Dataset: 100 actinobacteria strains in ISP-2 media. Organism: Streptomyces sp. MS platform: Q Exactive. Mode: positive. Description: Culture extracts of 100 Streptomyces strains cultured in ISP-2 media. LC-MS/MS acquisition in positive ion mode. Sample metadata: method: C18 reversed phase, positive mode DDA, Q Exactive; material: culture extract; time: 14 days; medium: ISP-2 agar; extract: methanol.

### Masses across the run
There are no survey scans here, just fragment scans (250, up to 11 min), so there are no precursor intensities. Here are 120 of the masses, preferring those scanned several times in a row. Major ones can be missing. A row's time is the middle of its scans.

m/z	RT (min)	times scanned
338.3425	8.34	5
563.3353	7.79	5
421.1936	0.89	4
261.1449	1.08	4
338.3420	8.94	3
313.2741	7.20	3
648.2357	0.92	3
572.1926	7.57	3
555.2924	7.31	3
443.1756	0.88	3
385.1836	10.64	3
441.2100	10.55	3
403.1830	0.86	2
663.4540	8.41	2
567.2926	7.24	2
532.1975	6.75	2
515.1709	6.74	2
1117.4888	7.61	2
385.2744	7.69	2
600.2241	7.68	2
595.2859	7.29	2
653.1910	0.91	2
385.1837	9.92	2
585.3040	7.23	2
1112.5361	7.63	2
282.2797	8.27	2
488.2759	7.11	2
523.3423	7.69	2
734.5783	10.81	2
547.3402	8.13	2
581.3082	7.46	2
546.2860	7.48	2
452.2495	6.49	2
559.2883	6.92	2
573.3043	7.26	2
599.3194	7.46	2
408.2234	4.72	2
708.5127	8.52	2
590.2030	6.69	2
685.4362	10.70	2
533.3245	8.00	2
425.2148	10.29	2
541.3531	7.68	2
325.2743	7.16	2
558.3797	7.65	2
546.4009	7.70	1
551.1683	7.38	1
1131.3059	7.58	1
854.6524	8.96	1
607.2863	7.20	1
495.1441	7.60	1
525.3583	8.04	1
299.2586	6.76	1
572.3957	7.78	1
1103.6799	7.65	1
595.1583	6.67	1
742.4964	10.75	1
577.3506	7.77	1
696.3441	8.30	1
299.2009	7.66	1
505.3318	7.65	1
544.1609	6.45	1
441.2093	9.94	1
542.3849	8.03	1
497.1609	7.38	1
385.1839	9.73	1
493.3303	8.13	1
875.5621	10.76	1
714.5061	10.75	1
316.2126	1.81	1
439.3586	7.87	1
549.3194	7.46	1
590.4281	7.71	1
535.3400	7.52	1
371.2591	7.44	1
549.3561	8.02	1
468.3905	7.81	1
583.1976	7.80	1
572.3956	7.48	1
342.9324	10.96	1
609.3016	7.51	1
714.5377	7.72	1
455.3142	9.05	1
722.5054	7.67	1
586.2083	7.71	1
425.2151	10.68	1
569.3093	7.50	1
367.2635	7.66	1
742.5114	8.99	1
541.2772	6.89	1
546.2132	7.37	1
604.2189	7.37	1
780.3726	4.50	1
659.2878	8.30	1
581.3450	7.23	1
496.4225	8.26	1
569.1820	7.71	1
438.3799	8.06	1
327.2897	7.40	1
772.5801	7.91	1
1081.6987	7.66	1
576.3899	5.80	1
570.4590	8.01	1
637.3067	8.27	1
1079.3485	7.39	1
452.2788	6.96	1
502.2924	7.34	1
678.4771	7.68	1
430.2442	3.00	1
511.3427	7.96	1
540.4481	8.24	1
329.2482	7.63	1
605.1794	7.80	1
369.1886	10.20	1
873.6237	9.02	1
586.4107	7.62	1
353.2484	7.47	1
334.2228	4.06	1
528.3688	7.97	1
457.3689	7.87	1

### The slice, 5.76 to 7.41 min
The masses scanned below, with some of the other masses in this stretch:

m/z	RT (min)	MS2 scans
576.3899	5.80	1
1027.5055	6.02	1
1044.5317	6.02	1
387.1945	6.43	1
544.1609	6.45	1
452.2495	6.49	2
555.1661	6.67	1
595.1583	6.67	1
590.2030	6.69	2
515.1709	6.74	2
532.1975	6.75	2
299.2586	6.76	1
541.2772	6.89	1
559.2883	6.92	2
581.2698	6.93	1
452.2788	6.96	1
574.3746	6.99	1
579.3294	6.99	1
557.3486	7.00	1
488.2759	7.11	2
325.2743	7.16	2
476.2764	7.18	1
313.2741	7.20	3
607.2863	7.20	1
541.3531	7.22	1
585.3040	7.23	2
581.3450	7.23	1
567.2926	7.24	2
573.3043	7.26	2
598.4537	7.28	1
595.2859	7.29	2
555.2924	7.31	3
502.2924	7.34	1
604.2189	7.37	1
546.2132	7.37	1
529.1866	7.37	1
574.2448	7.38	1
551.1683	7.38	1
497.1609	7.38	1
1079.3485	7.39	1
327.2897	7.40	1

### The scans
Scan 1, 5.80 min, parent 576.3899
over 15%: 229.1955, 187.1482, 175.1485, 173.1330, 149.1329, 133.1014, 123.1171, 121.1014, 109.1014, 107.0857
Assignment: Ion formula C33H54NO7+; adduct and structure open.
Assigned peaks: 107.0857 C8H11+ | 109.1014 C8H13+ | 121.1014 C9H13+ | 123.1171 C9H15+ | 133.1014 C10H13+ | 149.1329 C11H17+ | 173.1330 C13H17+ | 175.1485 C13H19+ | 187.1482 C14H19+ | 229.1955 C17H25+

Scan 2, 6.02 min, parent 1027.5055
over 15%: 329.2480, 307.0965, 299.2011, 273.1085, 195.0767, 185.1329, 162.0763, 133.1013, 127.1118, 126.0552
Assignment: Low-mass fragments fit 133.1013 C10H13+, 127.1118 C8H15O+, 126.0552 C6H8NO2+.

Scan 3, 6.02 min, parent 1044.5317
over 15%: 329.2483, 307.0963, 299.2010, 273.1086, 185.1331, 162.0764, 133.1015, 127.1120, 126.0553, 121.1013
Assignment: Low-mass fragments fit 133.1015 C10H13+, 127.1120 C8H15O+, 126.0553 C6H8NO2+, 121.1013 C9H13+.

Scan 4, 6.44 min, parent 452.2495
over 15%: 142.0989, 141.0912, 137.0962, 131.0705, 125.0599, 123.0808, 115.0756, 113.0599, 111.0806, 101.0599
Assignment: Tentative composition C20H38NO10+.
Assigned peaks: 101.0599 C5H9O2+ | 111.0806 C7H11O+ | 113.0599 C6H9O2+ | 115.0756 C6H11O2+ | 125.0599 C7H9O2+ | 131.0705 C6H11O3+ | 137.0962 C9H13O+ | 141.0912 C8H13O2+

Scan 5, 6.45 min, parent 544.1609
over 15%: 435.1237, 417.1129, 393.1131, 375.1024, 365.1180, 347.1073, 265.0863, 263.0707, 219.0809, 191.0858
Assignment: Ion C30H26NO9+, likely [M+NH4]+ of C30H22O9; structure open.
Assigned peaks: 191.0858 C15H11+ | 219.0809 C16H11O+ | 263.0707 C17H11O3+ | 265.0863 C17H13O3+ | 347.1073 C25H15O2+ | 365.1180 C25H17O3+ | 375.1024 C26H15O3+ | 393.1131 C26H17O4+ | 417.1129 C28H17O4+ | 435.1237 C28H19O5+

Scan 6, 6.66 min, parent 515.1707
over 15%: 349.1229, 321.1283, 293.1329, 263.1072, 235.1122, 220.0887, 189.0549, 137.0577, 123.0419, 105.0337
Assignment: Tentative composition C30H27O8+. A better scan would help confirm this.
Assigned peaks: 105.0337 C7H5O+ | 189.0549 C11H9O3+ | 220.0887 C16H12O+• | 235.1122 C17H15O+ | 263.1072 C18H15O2+ | 293.1329 C23H17+ | 321.1283 C24H17O+ | 349.1229 C25H17O2+

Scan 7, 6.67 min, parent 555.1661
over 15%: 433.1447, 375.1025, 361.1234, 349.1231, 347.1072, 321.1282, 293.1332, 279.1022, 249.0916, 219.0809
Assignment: Ion C32H27O9+, likely [M+H]+ of C32H26O9; structure open.
Assigned peaks: 219.0809 C16H11O+ | 249.0916 C17H13O2+ | 279.1022 C18H15O3+ | 293.1332 C23H17+ | 321.1282 C24H17O+ | 347.1072 C25H15O2+ | 349.1231 C25H17O2+ | 361.1234 C26H17O2+ | 375.1025 C26H15O3+ | 433.1447 C29H21O4+

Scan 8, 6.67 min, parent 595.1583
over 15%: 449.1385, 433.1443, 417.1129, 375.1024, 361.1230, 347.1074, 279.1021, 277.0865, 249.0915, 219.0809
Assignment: Candidate ion formulas, none certain: C34H27O10+, score 0.40.

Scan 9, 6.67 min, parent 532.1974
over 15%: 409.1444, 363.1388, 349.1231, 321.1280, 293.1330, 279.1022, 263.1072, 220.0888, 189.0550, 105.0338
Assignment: Candidate ion formulas, none certain: C30H30NO8+, score 0.45.

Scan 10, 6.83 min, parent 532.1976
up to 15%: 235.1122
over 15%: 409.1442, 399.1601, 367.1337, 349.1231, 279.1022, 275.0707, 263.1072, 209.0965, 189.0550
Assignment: Tentative composition C30H30NO8+. Another ion of the same compound would help confirm this.
Assigned peaks: 189.0550 C11H9O3+ | 209.0965 C15H13O+ | 235.1122 C17H15O+ | 263.1072 C18H15O2+ | 275.0707 C18H11O3+ | 279.1022 C18H15O3+ | 349.1231 C25H17O2+ | 367.1337 C25H19O3+ | 399.1601 C26H23O4+ | 409.1442 C27H21O4+

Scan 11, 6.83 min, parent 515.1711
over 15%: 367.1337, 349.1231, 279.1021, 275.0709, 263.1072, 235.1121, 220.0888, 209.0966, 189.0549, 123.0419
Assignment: Ion C30H27O8+, likely [M+H]+ of C30H26O8; structure open.
Assigned peaks: 189.0549 C11H9O3+ | 209.0966 C15H13O+ | 220.0888 C16H12O+• | 235.1121 C17H15O+ | 263.1072 C18H15O2+ | 275.0709 C18H11O3+ | 279.1021 C18H15O3+ | 349.1231 C25H17O2+ | 367.1337 C25H19O3+

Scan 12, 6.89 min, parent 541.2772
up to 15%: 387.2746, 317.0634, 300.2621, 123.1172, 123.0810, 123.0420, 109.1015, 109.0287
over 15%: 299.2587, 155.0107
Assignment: Ion formula C24H46O11P+; adduct and structure open. Another ion of the same compound would help confirm this.
Assigned peaks: 109.1015 C8H13+ | 123.1172 C9H15+ | 155.0107 C3H8O5P+ | 299.2587 C18H35O3+ | 317.0634 C9H18O10P+ | 387.2746 C21H39O6+

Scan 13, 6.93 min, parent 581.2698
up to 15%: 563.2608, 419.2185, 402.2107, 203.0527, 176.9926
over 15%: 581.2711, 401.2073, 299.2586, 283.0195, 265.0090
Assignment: Likely the lipid LPI 15:0 (C24H47O12P, [M+Na]+).
Assigned peaks: 176.9926 C3H7NaO5P+ | 203.0527 C6H12NaO6+ | 265.0090 C6H11NaO8P+ | 283.0195 C6H13NaO9P+ | 299.2586 C18H35O3+ | 401.2073 C18H35NaO6P+ | 563.2608 C24H45NaO11P+ | 581.2711 C24H47NaO12P+ (precursor)

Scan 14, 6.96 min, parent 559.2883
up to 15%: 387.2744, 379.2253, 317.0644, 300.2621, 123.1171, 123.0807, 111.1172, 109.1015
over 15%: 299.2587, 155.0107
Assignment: Comes out with scan 13, and the two masses fit one molecule, C24H47O12P, as [M+Na]+ there and [M+H]+ here. The ion is then C24H48O12P+.
Assigned peaks: 155.0107 C3H8O5P+ | 299.2587 C18H35O3+

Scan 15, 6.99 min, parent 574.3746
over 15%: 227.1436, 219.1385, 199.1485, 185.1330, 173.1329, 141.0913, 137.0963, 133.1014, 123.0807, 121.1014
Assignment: Ion C33H52NO7+, likely [M+NH4]+ of C33H48O7; structure open.
Ranked candidates for C33H48O7 [M+NH4]+: 0.10 Kazusamycin, CCC(C=CC1OC(=O)C=CC1C)=CC(C)CC=CC(C)=CC(CO)C(=O)C(C)C(O)C(C)CC(C)=CC(=O)O | 0.04 globostellatic acid C, COC(C=CC(C)=CC=CC(C)=C1C(=O)CC2C1(C)CCC1C2(C)CCC(OC(C)=O)C1(C)C(=O)O)C(C)(C)O | 0.86 not listed
Assigned peaks: 121.1014 C9H13+ | 133.1014 C10H13+ | 137.0963 C9H13O+ | 141.0913 C8H13O2+ | 173.1329 C13H17+ | 185.1330 C14H17+ | 199.1485 C15H19+ | 219.1385 C14H19O2+ | 227.1436 C16H19O+

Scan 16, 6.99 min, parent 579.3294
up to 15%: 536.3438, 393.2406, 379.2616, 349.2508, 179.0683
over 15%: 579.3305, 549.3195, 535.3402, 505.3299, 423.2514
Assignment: Appears at about the same time as scan 15, and together they fit one molecule, C33H48O7, as [M+NH4]+ there and [M+Na]+ here. [M+Na]+ of C33H48O7; a weak lead is Kazusamycin, CCC(C=CC1OC(=O)C=CC1C)=CC(C)CC=CC(C)=CC(CO)C(=O)C(C)C(O)C(C)CC(C)=CC(=O)O or something close to it.
Ranked candidates for C33H48O7 [M+Na]+: 0.35 Kazusamycin, CCC(C=CC1OC(=O)C=CC1C)=CC(C)CC=CC(C)=CC(CO)C(=O)C(C)C(O)C(C)CC(C)=CC(=O)O | 0.11 CCC(C=CC1CC(C)=CC(=O)O1)=CC(C)CC=CC(C)=CC(CO)C(=O)C(C)C(O)C(C)CC(C)=CC(=O)O | 0.03 CCC(C=CC1CC(C)=CC(=O)O1)=CC(C)CC(C)=CC=CC(CO)C(=O)C(C)C(O)C(C)CC(C)=CC(=O)O | 0.51 not listed
Assigned peaks: 179.0683 C8H12NaO3+ | 505.3299 C31H46NaO4+ | 535.3402 C32H48NaO5+ | 549.3195 C32H46NaO6+ | 579.3305 C33H48NaO7+ (precursor)

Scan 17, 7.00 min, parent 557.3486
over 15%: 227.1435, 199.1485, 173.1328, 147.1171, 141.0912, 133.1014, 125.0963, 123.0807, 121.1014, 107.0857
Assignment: Comes out with scan 16, and the two masses fit one molecule, C33H48O7, as [M+Na]+ there and [M+H]+ here. [M+H]+ of C33H48O7; a weak lead is Kazusamycin, CCC(C=CC1OC(=O)C=CC1C)=CC(C)CC=CC(C)=CC(CO)C(=O)C(C)C(O)C(C)CC(C)=CC(=O)O or something close to it.
Ranked candidates for C33H48O7 [M+H]+: 0.10 Kazusamycin, CCC(C=CC1OC(=O)C=CC1C)=CC(C)CC=CC(C)=CC(CO)C(=O)C(C)C(O)C(C)CC(C)=CC(=O)O | 0.90 not listed
Assigned peaks: 107.0857 C8H11+ | 121.1014 C9H13+ | 125.0963 C8H13O+ | 133.1014 C10H13+ | 141.0912 C8H13O2+ | 147.1171 C11H15+ | 173.1328 C13H17+ | 199.1485 C15H19+ | 227.1435 C16H19O+

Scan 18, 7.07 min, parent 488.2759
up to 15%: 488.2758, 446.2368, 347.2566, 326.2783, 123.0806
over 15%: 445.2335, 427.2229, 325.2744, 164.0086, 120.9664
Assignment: Ion C22H44NNaO7P+, likely [M+Na]+ of C22H44NO7P; structure open.
Assigned peaks: 164.0086 C2H8NNaO4P+ | 325.2744 C20H37O3+ | 347.2566 C20H36NaO3+ | 427.2229 C20H37NaO6P+ | 445.2335 C20H39NaO7P+ | 488.2758 C22H44NNaO7P+ (precursor)

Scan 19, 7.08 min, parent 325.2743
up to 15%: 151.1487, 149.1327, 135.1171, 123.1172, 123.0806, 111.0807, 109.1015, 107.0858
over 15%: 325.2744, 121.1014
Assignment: Ion formula C20H37O3+; adduct and structure open.
Assigned peaks: 107.0858 C8H11+ | 109.1015 C8H13+ | 111.0807 C7H11O+ | 121.1014 C9H13+ | 123.1172 C9H15+ | 135.1171 C10H15+ | 149.1327 C11H17+ | 151.1487 C11H19+ | 325.2744 C20H37O3+ (precursor)

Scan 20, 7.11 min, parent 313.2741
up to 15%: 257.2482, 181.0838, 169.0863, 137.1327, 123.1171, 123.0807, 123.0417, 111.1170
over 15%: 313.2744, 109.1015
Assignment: Ion formula C19H37O3+; adduct and structure open.
Assigned peaks: 109.1015 C8H13+ | 111.1170 C8H15+ | 123.1171 C9H15+ | 137.1327 C10H17+ | 257.2482 C16H33O2+ | 313.2744 C19H37O3+ (precursor)

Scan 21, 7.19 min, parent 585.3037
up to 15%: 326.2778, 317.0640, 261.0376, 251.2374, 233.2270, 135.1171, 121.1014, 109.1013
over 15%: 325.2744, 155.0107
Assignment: A weak lead: LPI 17:1, C26H49O12P, [M+H]+.
Assigned peaks: 155.0107 C3H8O5P+ | 251.2374 C17H31O+ | 325.2744 C20H37O3+

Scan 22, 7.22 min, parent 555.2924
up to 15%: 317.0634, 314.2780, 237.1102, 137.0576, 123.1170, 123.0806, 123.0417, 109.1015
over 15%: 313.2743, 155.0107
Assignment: Likely the lipid LPI 16:0 (C25H49O12P, [M+H-H2O]+). A better scan would help confirm this.
Assigned peaks: 109.1015 C8H13+ | 123.1170 C9H15+ | 155.0107 C3H8O5P+ | 313.2743 C19H37O3+ | 317.0634 C9H18O10P+

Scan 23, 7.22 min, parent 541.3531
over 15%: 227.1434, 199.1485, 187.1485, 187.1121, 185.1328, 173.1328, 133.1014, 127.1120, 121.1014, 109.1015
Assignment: Ion C33H49O6+, likely [M+H]+ of C33H48O6; structure open.
Ranked candidates for C33H48O6 [M+H]+: 0.24 Leptomycin, CCC(C=CC1OC(=O)C=CC1C)=CC(C)CC=CC(C)=CC(C)C(=O)C(C)C(O)C(C)CC(C)=CC(=O)O | 0.76 not listed
Assigned peaks: 109.1015 C8H13+ | 121.1014 C9H13+ | 127.1120 C8H15O+ | 133.1014 C10H13+ | 173.1328 C13H17+ | 185.1328 C14H17+ | 187.1121 C13H15O+ | 187.1485 C14H19+ | 199.1485 C15H19+ | 227.1434 C16H19O+

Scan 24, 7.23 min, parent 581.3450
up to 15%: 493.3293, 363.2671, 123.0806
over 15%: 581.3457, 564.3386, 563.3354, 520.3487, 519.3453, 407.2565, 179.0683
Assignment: Ion C33H50NaO7+, likely [M+Na]+ of C33H50O7; structure open.
Assigned peaks: 179.0683 C8H12NaO3+ | 519.3453 C32H48NaO4+ | 563.3354 C33H48NaO6+ | 581.3457 C33H50NaO7+ (precursor)

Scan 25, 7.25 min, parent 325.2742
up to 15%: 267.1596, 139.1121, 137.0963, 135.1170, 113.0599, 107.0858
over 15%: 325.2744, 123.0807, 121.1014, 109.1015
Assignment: Ion formula C20H37O3+; adduct and structure open.
Assigned peaks: 107.0858 C8H11+ | 109.1015 C8H13+ | 113.0599 C6H9O2+ | 121.1014 C9H13+ | 135.1170 C10H15+ | 137.0963 C9H13O+ | 139.1121 C9H15O+ | 325.2744 C20H37O3+ (precursor)

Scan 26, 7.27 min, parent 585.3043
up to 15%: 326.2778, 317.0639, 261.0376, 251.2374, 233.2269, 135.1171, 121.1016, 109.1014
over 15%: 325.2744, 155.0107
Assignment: A weak lead: LPI 17:1, C26H49O12P, [M+H]+.
Assigned peaks: 155.0107 C3H8O5P+ | 251.2374 C17H31O+ | 325.2744 C20H37O3+

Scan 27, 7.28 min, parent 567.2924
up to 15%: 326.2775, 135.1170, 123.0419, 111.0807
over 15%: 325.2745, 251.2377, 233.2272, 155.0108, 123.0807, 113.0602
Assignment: Ion C28H43N2O10+, likely [M+H]+ of C28H42N2O10; structure open. A better scan would help confirm this.
Assigned peaks: 111.0807 C7H11O+ | 113.0602 C6H9O2+ | 135.1170 C10H15+ | 233.2272 C17H29+ | 251.2377 C17H31O+ | 325.2745 C20H37O3+

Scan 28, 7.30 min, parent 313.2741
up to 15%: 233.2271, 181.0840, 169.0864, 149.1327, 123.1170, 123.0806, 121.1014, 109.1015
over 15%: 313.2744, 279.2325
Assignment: Ion formula C19H37O3+; adduct and structure open.
Assigned peaks: 109.1015 C8H13+ | 121.1014 C9H13+ | 123.1170 C9H15+ | 149.1327 C11H17+ | 233.2271 C17H29+ | 279.2325 C18H31O2+ | 313.2744 C19H37O3+ (precursor)

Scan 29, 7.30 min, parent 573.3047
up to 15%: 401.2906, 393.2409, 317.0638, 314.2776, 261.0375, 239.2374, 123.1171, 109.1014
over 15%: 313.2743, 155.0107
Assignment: Likely the lipid LPI 16:0 (C25H49O12P, [M+H]+).
Assigned peaks: 155.0107 C3H8O5P+ | 313.2743 C19H37O3+

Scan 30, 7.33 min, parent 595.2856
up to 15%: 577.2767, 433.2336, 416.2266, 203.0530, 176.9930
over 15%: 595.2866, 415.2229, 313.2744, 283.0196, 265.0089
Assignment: Elutes with scan 29, and the two masses fit one molecule, C25H49O12P, as [M+H]+ there and [M+Na]+ here. Likely the lipid LPI 16:0 (C25H49O12P, [M+Na]+).
Assigned peaks: 176.9930 C3H7NaO5P+ | 203.0530 C6H12NaO6+ | 265.0089 C6H11NaO8P+ | 283.0196 C6H13NaO9P+ | 313.2744 C19H37O3+ | 415.2229 C19H37NaO6P+ | 433.2336 C19H39NaO7P+ | 577.2767 C25H47NaO11P+ | 595.2866 C25H49NaO12P+ (precursor)

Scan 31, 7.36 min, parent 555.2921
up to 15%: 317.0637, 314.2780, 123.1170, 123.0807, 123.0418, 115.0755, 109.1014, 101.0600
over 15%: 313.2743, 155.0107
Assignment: Likely the lipid LPI 16:0 (C25H49O12P, [M+H-H2O]+). A better scan would help confirm this.
Assigned peaks: 101.0600 C5H9O2+ | 109.1014 C8H13+ | 115.0755 C6H11O2+ | 123.1170 C9H15+ | 155.0107 C3H8O5P+ | 313.2743 C19H37O3+ | 317.0637 C9H18O10P+

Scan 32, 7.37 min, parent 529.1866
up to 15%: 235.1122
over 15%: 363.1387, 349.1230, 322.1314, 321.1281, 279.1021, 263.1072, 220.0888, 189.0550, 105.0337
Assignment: Losses from the precursor: C6H12O6 to 349.1230. Candidate ion formulas, none certain: C31H29O8+, score 0.48.

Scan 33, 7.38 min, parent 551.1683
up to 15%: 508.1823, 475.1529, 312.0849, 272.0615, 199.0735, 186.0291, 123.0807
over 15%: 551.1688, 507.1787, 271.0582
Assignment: Losses from the precursor: CO2 to 507.1787. Candidate ion formulas, none certain: C26H32O11P+, score 0.14.

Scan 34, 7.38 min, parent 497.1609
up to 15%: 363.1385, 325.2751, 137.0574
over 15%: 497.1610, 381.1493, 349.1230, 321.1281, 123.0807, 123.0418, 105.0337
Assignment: Losses from the precursor: C6H8O6 to 321.1281. Candidate ion formulas, none certain: C25H30NaO7S+, score 0.52. If right, neutral C25H30O7S, [M+Na]+. Assuming C25H30NaO7S+: fragment formulas: 381.1493 C21H26NaO3S+, 363.1385 C21H24NaO2S+, 349.1230 C20H22NaO2S+, 137.0574 C6H10NaO2+, 105.0337 C7H5O+.

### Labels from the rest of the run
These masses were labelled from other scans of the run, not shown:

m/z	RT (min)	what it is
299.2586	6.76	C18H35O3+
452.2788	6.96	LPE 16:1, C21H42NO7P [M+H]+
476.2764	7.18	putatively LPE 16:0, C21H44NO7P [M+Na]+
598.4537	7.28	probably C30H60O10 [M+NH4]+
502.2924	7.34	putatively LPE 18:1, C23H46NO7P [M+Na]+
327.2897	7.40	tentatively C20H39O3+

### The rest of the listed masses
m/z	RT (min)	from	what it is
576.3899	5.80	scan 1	C33H54NO7+
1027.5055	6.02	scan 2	unassigned
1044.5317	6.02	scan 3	unassigned
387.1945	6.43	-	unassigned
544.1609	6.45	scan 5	probably C30H22O9 [M+NH4]+
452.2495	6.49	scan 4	tentatively C20H38NO10+
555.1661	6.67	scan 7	probably C32H26O9 [M+H]+
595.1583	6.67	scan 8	unassigned
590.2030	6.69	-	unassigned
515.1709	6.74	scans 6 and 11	probably C30H26O8 [M+H]+
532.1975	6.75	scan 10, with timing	probably [M+NH4]+ of the molecule that gives 515.1709 (C30H26O8)
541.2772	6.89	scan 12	probably C24H46O11P+
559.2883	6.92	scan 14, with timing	probably [M+H]+ of the molecule that gives 581.2698 (likely LPI 15:0)
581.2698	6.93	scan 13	likely LPI 15:0, C24H47O12P [M+Na]+
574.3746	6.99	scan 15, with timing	probably [M+NH4]+ of the molecule that gives 557.3486 (tentatively Kazusamycin or an isomer)
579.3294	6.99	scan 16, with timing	probably [M+Na]+ of the molecule that gives 557.3486 (tentatively Kazusamycin or an isomer)
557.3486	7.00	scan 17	tentatively Kazusamycin or an isomer, C33H48O7 [M+H]+
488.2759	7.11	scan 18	probably C22H44NO7P [M+Na]+
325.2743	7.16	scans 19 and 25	C20H37O3+
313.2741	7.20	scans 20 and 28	C19H37O3+
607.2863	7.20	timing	probably [M+Na]+ of the molecule that gives 585.3040 (tentatively LPI 17:1), often an added standard
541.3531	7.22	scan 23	probably C33H48O6 [M+H]+
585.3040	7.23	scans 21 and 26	tentatively LPI 17:1, C26H49O12P [M+H]+, often an added standard
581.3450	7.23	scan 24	probably C33H50O7 [M+Na]+
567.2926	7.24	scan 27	probably C28H42N2O10 [M+H]+
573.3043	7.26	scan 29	likely LPI 16:0, C25H49O12P [M+H]+
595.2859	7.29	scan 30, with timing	probably [M+Na]+ of the molecule that gives 573.3043 (likely LPI 16:0)
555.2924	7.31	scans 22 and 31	likely LPI 16:0, C25H49O12P [M+H-H2O]+
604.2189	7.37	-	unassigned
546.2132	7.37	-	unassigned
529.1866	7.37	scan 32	unassigned
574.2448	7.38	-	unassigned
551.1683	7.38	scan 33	unassigned
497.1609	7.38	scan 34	unassigned
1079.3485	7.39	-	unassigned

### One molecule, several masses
- At 6.74 min, 2 masses probably come from one molecule, C30H26O8: 515.1709 [M+H]+ and 532.1975 [M+NH4]+.
- At 6.93 min, 2 masses probably come from one molecule, likely LPI 15:0 (C24H47O12P): 581.2698 [M+Na]+ and 559.2883 [M+H]+.
- At 7.00 min, 3 masses probably come from one molecule, tentatively Kazusamycin or an isomer (C33H48O7): 557.3486 [M+H]+, 579.3294 [M+Na]+ and 574.3746 [M+NH4]+.
- At 7.23 min, 2 masses probably come from one molecule, tentatively LPI 17:1 (C26H49O12P), often an added standard: 585.3040 [M+H]+ and 607.2863 [M+Na]+.
- At 7.26 min, 2 masses probably come from one molecule, likely LPI 16:0 (C25H49O12P): 573.3043 [M+H]+ and 595.2859 [M+Na]+.